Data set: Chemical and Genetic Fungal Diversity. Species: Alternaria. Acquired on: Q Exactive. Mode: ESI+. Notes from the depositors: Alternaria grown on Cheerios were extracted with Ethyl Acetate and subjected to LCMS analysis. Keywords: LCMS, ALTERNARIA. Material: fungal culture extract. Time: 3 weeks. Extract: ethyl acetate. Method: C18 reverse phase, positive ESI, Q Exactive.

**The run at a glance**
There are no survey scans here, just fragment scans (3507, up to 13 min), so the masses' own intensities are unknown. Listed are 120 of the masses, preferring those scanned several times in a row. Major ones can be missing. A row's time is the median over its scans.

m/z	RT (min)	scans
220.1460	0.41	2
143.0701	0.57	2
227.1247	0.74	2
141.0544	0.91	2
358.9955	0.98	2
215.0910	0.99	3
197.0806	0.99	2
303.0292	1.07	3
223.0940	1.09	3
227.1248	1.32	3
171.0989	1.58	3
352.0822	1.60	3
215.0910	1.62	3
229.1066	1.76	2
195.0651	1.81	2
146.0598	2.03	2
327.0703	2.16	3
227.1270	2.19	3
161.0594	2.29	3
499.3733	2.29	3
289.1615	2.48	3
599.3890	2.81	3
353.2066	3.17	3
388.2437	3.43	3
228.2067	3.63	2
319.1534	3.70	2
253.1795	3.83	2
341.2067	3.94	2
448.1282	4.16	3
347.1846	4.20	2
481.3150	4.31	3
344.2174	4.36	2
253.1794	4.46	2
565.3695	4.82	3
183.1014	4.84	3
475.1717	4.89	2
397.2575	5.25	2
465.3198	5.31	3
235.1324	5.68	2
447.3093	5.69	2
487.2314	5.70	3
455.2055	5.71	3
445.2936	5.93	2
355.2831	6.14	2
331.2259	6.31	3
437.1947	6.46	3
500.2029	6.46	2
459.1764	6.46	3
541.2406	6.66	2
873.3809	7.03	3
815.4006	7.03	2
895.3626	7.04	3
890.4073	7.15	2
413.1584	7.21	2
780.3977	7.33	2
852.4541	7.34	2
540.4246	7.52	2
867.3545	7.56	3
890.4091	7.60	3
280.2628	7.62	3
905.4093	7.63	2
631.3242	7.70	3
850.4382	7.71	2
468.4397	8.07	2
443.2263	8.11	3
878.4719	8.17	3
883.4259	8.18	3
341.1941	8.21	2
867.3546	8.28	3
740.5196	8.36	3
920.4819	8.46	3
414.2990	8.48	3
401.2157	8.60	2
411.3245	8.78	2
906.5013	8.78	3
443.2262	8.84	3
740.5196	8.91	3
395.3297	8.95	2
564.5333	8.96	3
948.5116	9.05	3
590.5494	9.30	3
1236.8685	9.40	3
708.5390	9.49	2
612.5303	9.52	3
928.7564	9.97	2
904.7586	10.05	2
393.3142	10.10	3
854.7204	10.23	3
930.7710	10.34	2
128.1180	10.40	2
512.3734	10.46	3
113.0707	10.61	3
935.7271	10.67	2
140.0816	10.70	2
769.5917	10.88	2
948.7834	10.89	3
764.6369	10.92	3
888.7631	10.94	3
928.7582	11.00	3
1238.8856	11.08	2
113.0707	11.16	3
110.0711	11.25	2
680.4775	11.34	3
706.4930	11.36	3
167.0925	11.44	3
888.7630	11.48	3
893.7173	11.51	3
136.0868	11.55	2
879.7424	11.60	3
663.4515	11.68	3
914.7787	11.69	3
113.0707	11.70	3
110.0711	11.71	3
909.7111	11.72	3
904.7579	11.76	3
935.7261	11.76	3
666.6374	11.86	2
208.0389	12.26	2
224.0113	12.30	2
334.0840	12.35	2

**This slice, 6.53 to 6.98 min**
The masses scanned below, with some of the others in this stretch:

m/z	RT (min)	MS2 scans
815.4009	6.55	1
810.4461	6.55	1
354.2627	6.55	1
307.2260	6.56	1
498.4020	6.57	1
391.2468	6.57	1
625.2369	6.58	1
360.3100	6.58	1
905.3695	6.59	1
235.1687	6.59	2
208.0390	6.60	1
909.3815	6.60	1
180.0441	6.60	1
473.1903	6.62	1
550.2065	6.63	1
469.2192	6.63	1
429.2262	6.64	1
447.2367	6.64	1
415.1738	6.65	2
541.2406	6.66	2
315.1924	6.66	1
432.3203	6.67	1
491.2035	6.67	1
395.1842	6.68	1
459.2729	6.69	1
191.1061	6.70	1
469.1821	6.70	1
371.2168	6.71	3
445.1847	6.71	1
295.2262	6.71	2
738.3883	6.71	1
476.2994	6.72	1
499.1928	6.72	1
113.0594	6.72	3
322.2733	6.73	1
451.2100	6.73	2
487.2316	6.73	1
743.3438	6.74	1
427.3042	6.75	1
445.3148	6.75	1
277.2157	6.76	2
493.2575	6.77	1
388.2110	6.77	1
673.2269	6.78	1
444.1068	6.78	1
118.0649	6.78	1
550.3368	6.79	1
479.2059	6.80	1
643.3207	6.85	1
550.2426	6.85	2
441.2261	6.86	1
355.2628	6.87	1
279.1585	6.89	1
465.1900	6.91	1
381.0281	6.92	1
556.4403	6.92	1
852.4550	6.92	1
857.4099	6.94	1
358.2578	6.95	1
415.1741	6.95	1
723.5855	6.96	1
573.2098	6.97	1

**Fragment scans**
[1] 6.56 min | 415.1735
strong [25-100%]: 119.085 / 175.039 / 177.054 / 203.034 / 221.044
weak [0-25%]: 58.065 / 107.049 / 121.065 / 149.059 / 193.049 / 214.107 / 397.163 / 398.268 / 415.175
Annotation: Fragment formulas: 221.044 C11H9O5+, 177.054 C10H9O3+, 175.039 C10H7O3+. Composition C23H27O7+; not identified further. (p = 0.95)

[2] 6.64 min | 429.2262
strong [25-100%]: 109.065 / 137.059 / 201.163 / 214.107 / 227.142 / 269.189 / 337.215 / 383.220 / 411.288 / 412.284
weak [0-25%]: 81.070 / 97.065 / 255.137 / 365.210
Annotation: Composition C25H33O6+; not identified further. (p = 0.97)

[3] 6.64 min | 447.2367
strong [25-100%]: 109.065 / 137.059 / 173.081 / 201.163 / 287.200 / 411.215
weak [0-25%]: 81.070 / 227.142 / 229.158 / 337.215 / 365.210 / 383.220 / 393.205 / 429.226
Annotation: Composition C25H35O7+; not identified further. (p = 0.98)

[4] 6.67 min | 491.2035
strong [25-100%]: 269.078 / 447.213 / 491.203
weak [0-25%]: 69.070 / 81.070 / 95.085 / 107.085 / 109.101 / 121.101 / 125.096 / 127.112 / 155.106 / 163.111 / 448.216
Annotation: Ion C27H32NaO7+, likely [M+Na]+ of C27H32O7; structure open. (p = 0.98)

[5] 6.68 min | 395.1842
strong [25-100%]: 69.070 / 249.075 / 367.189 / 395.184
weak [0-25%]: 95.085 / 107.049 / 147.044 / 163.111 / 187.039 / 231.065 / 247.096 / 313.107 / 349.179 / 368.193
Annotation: Assigned ions: 367.189 C23H27O4+, 249.075 C13H13O5+. Tentative composition C24H27O5+. (p = 0.79)

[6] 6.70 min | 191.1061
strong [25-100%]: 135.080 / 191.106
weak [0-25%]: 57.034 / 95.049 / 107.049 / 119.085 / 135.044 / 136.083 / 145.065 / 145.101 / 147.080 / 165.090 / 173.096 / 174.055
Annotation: Peaks explained: 147.080 C10H11O+, 135.080 C9H11O+, 135.044 C8H7O2+, 107.049 C7H7O+. Composition C12H15O2+; not identified further. (p = 1.00)

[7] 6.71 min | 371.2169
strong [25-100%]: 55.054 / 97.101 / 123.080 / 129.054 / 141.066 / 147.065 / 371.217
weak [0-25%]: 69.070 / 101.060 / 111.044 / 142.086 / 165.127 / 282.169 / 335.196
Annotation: Losses from the precursor: 2 H2O to 335.196. Ranked ion formulas (unconfirmed): C18H31N2O6+ 0.78. If right, neutral C18H30N2O6, [M+H]+. If C18H31N2O6+: assigned product ions: 147.065 C6H11O4+, 141.066 C6H9N2O2+, 129.054 C6H9O3+, 123.080 C8H11O+, 97.101 C7H13+, 55.054 C4H7+. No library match.

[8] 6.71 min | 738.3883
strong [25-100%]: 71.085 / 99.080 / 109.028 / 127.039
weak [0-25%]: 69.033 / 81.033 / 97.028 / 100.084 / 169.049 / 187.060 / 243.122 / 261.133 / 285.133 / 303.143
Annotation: Ion C34H60NO16+, likely [M+NH4]+ of C34H56O16; structure open. (p = 0.99)

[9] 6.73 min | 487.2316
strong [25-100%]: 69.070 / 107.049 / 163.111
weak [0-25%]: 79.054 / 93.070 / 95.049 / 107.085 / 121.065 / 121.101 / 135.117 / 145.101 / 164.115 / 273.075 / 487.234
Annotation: Tentative composition C27H35O8+. (p = 0.79)

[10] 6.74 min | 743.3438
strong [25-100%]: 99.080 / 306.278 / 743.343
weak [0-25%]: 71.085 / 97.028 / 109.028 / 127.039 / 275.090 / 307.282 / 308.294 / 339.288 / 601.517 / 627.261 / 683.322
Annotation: Appears at about the same time as scan 8, and together they fit one molecule, C34H56O16, as [M+NH4]+ there and [M+Na]+ here. So this ion is probably C34H56NaO16+.

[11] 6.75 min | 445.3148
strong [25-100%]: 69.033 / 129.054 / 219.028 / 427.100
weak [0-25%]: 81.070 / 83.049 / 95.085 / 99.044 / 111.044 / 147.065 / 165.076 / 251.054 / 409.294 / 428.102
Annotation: Losses from the precursor: 2 H2O to 409.294. Composition C24H45O7+; not identified further. (p = 0.93)

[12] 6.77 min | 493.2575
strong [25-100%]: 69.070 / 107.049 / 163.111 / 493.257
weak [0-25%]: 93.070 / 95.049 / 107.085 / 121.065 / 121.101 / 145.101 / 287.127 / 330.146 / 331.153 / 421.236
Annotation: Tentative composition C30H37O6+. A better scan would help confirm this. (p = 0.57)

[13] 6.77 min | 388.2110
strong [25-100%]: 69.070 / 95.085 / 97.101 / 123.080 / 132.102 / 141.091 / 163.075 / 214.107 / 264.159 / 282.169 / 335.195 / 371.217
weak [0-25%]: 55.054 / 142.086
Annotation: Tentative composition C22H30NO5+. A better scan would help confirm this. (p = 0.89)

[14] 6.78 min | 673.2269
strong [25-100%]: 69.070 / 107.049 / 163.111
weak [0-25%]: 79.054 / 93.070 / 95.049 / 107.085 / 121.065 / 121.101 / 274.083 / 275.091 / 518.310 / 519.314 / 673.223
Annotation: Low-mass fragments fit 163.111 C11H15O+, 121.065 C8H9O+, 107.049 C7H7O+, 93.070 C7H9+, 69.070 C5H9+. No confident formula. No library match.

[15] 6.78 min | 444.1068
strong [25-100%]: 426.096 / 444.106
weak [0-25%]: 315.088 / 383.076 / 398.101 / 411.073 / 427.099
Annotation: Losses from the precursor: H2O to 426.096. Ion C25H18NO7+, likely [M+H]+ of C25H17NO7; structure open. (p = 0.74).
Ranked candidates for C25H17NO7 [M+H]+:
- 35% COc1ccc2c3c(n(-c4ccc(O)c(C(=O)O)c4)c(=O)c2c1OC)-c1ccccc1C3=O
- 65% none of these

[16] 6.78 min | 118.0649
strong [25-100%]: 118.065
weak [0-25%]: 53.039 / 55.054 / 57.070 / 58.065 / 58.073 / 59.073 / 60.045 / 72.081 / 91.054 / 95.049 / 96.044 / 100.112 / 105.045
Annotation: Losses from the precursor: HCN to 91.054. Assigned product ions: 91.054 C7H7+, 53.039 C4H5+. Tentative composition C8H8N+.

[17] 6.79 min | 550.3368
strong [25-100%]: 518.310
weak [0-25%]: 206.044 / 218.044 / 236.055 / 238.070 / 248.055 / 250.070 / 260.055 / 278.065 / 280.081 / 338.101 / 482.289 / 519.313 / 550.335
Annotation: Losses from the precursor: CH4O to 518.310. Tentative composition C30H48NO8+. This ion alone may not settle the call. (p = 0.57)

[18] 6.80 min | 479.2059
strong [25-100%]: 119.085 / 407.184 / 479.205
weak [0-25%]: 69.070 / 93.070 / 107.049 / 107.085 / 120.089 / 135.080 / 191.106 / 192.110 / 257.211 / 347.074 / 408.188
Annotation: [M+H-H2O]+ of C28H32O8; best candidate, uncertain: bisorbibutenolide, CC=CC=CC(=O)C1C(C2(C)OC(=O)C(C)=C2O)C2C(=C(O)C=CC=CC)C(=O)C1(C)C(=O)C2(C)O. A better scan would help confirm this. (p = 0.60).
Ranked candidates for C28H32O8 [M+H-H2O]+:
- 60% bisorbibutenolide, CC=CC=CC(=O)C1C(C2(C)OC(=O)C(C)=C2O)C2C(=C(O)C=CC=CC)C(=O)C1(C)C(=O)C2(C)O
- 40% none of these

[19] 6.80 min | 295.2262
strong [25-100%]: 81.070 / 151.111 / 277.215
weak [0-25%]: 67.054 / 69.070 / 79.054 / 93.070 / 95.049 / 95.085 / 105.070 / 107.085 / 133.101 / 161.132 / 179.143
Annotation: Losses from the precursor: H2O to 277.215. Fragment formulas: 277.215 C18H29O2+, 151.111 C10H15O+. A weak lead: FA 18:3;O, C18H30O3, [M+H]+. (p = 0.56)

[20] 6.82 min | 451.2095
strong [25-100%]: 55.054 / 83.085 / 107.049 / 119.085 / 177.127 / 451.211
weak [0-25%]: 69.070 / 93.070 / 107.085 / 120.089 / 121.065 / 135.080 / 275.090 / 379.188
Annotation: Tentative composition C27H31O6+. (p = 0.77)

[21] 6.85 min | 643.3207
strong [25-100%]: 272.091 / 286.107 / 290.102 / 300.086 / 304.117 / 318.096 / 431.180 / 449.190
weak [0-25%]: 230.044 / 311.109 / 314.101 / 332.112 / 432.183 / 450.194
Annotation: Assigned ions: 449.190 C22H29N2O8+, 431.180 C22H27N2O7+, 290.102 C15H16NO5+. Tentative composition C34H47N2O10+. (p = 0.62)

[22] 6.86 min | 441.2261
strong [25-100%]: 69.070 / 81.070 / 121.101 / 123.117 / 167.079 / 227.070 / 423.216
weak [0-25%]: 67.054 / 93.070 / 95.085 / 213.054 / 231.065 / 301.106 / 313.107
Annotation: Losses from the precursor: H2O to 423.216. Tentative composition C26H33O6+. This ion alone may not settle the call. (p = 0.70)

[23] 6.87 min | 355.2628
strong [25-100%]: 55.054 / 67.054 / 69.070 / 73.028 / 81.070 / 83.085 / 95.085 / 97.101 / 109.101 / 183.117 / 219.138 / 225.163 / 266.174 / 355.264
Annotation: Tentative composition C24H35O2+. A better scan would help confirm this. (p = 0.83)

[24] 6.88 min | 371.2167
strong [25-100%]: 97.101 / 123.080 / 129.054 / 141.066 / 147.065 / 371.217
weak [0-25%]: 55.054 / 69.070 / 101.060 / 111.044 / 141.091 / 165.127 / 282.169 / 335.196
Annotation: Losses from the precursor: 2 H2O to 335.196. Tentative composition C21H32NaO4+. This ion alone may not settle the call. (p = 0.56)

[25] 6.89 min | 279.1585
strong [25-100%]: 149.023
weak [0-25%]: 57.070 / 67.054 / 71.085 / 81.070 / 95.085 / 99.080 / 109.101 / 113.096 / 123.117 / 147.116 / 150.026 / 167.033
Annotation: Peaks explained: 149.023 C8H5O3+, 95.085 C7H11+, 81.070 C6H9+, 57.070 C4H9+. [M+H]+ of C16H22O4; a weak lead is Dibutyl phthalate, CCCCOC(=O)c1ccccc1C(=O)OCCCC or something close to it. (p = 0.65) Class: Benzene and substituted derivatives.

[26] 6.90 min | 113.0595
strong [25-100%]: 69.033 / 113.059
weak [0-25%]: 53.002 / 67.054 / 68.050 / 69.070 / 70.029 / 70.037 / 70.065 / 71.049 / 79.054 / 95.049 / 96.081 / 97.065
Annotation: Fragments: 69.070 C5H9+, 69.033 C4H5O+, 67.054 C5H7+. [M+H-H2O]+ of C6H10O3; best candidate, uncertain: (Hydroxyethyl)methacrylate, C=C(C)C(=O)OCCO. (p = 0.67).
Ranked candidates for C6H10O3 [M+H-H2O]+:
- 67% (Hydroxyethyl)methacrylate, C=C(C)C(=O)OCCO
- 33% none of these

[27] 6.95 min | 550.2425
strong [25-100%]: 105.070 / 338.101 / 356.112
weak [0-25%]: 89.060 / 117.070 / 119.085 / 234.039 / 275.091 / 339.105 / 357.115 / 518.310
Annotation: Assigned ions: 356.112 C19H18NO6+, 338.101 C19H16NO5+, 119.085 C9H11+, 105.070 C8H9+. Tentative composition C31H36NO8+. (p = 0.65)

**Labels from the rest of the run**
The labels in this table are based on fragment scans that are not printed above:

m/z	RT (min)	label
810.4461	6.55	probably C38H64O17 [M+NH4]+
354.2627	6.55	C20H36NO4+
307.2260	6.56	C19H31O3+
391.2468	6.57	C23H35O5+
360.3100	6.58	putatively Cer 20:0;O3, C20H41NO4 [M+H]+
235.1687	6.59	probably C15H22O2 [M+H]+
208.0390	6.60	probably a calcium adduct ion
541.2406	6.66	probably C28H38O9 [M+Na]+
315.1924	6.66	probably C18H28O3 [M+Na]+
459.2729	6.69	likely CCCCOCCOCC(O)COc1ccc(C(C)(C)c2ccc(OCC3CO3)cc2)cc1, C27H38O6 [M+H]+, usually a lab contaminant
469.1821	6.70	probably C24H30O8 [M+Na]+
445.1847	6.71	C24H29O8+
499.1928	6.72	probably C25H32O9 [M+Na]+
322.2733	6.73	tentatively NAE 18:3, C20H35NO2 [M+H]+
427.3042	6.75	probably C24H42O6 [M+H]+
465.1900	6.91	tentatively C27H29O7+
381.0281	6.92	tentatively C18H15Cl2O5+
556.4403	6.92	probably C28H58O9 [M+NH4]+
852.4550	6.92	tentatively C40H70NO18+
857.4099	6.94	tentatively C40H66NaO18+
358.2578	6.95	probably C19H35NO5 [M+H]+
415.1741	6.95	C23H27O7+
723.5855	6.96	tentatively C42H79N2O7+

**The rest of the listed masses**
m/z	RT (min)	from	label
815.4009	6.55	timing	probably [M+Na]+ of the molecule that gives 810.4461 (C38H64O17)
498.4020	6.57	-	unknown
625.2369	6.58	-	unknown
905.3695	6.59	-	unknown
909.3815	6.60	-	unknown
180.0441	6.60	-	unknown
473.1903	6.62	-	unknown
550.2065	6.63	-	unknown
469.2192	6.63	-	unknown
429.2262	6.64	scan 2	C25H33O6+
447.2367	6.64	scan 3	C25H35O7+
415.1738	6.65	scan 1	C23H27O7+
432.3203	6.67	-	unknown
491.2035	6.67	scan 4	probably C27H32O7 [M+Na]+
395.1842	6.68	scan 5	tentatively C24H27O5+
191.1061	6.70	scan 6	C12H15O2+
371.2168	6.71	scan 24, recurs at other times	tentatively C21H32NaO4+ (perhaps background, or a peak's tail)
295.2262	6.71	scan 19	tentatively FA 18:3;O, C18H30O3 [M+H]+
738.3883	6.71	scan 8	probably C34H56O16 [M+NH4]+
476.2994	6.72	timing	probably [M+NH4]+ of the molecule that gives 459.2729 (C27H38O6), usually a lab contaminant
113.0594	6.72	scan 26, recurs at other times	tentatively (Hydroxyethyl)methacrylate, C6H10O3 [M+H-H2O]+, usually a lab contaminant (perhaps background, or a peak's tail)
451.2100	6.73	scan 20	tentatively C27H31O6+
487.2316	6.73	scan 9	tentatively C27H35O8+
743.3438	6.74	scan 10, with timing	probably [M+Na]+ of the molecule that gives 738.3883 (C34H56O16)
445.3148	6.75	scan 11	C24H45O7+
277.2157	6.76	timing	probably [M+H-H2O]+ of the molecule that gives 295.2262 (tentatively FA 18:3;O)
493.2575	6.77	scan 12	tentatively C30H37O6+
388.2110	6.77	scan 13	tentatively C22H30NO5+
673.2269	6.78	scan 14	unknown
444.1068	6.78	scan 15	probably C25H17NO7 [M+H]+
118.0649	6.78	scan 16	tentatively C8H8N+
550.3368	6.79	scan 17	tentatively C30H48NO8+
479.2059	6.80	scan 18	tentatively bisorbibutenolide, C28H32O8 [M+H-H2O]+
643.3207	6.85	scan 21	tentatively C34H47N2O10+
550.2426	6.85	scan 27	tentatively C31H36NO8+
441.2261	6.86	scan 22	tentatively C26H33O6+
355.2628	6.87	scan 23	tentatively C24H35O2+
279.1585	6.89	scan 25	tentatively Dibutyl phthalate or an isomer, C16H22O4 [M+H]+, usually a lab contaminant
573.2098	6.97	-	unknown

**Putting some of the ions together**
- At 6.55 min, 2 masses probably come from one molecule, C38H64O17: 810.4461 [M+NH4]+ and 815.4009 [M+Na]+.
- At 6.69 min, 2 masses probably come from one molecule, likely CCCCOCCOCC(O)COc1ccc(C(C)(C)c2ccc(OCC3CO3)cc2)cc1 (C27H38O6), usually a lab contaminant: 459.2729 [M+H]+ and 476.2994 [M+NH4]+.
- At 6.71 min, 2 masses probably come from one molecule, tentatively FA 18:3;O (C18H30O3): 295.2262 [M+H]+ and 277.2157 [M+H-H2O]+.
- At 6.71 min, 2 masses probably come from one molecule, C34H56O16: 738.3883 [M+NH4]+ and 743.3438 [M+Na]+.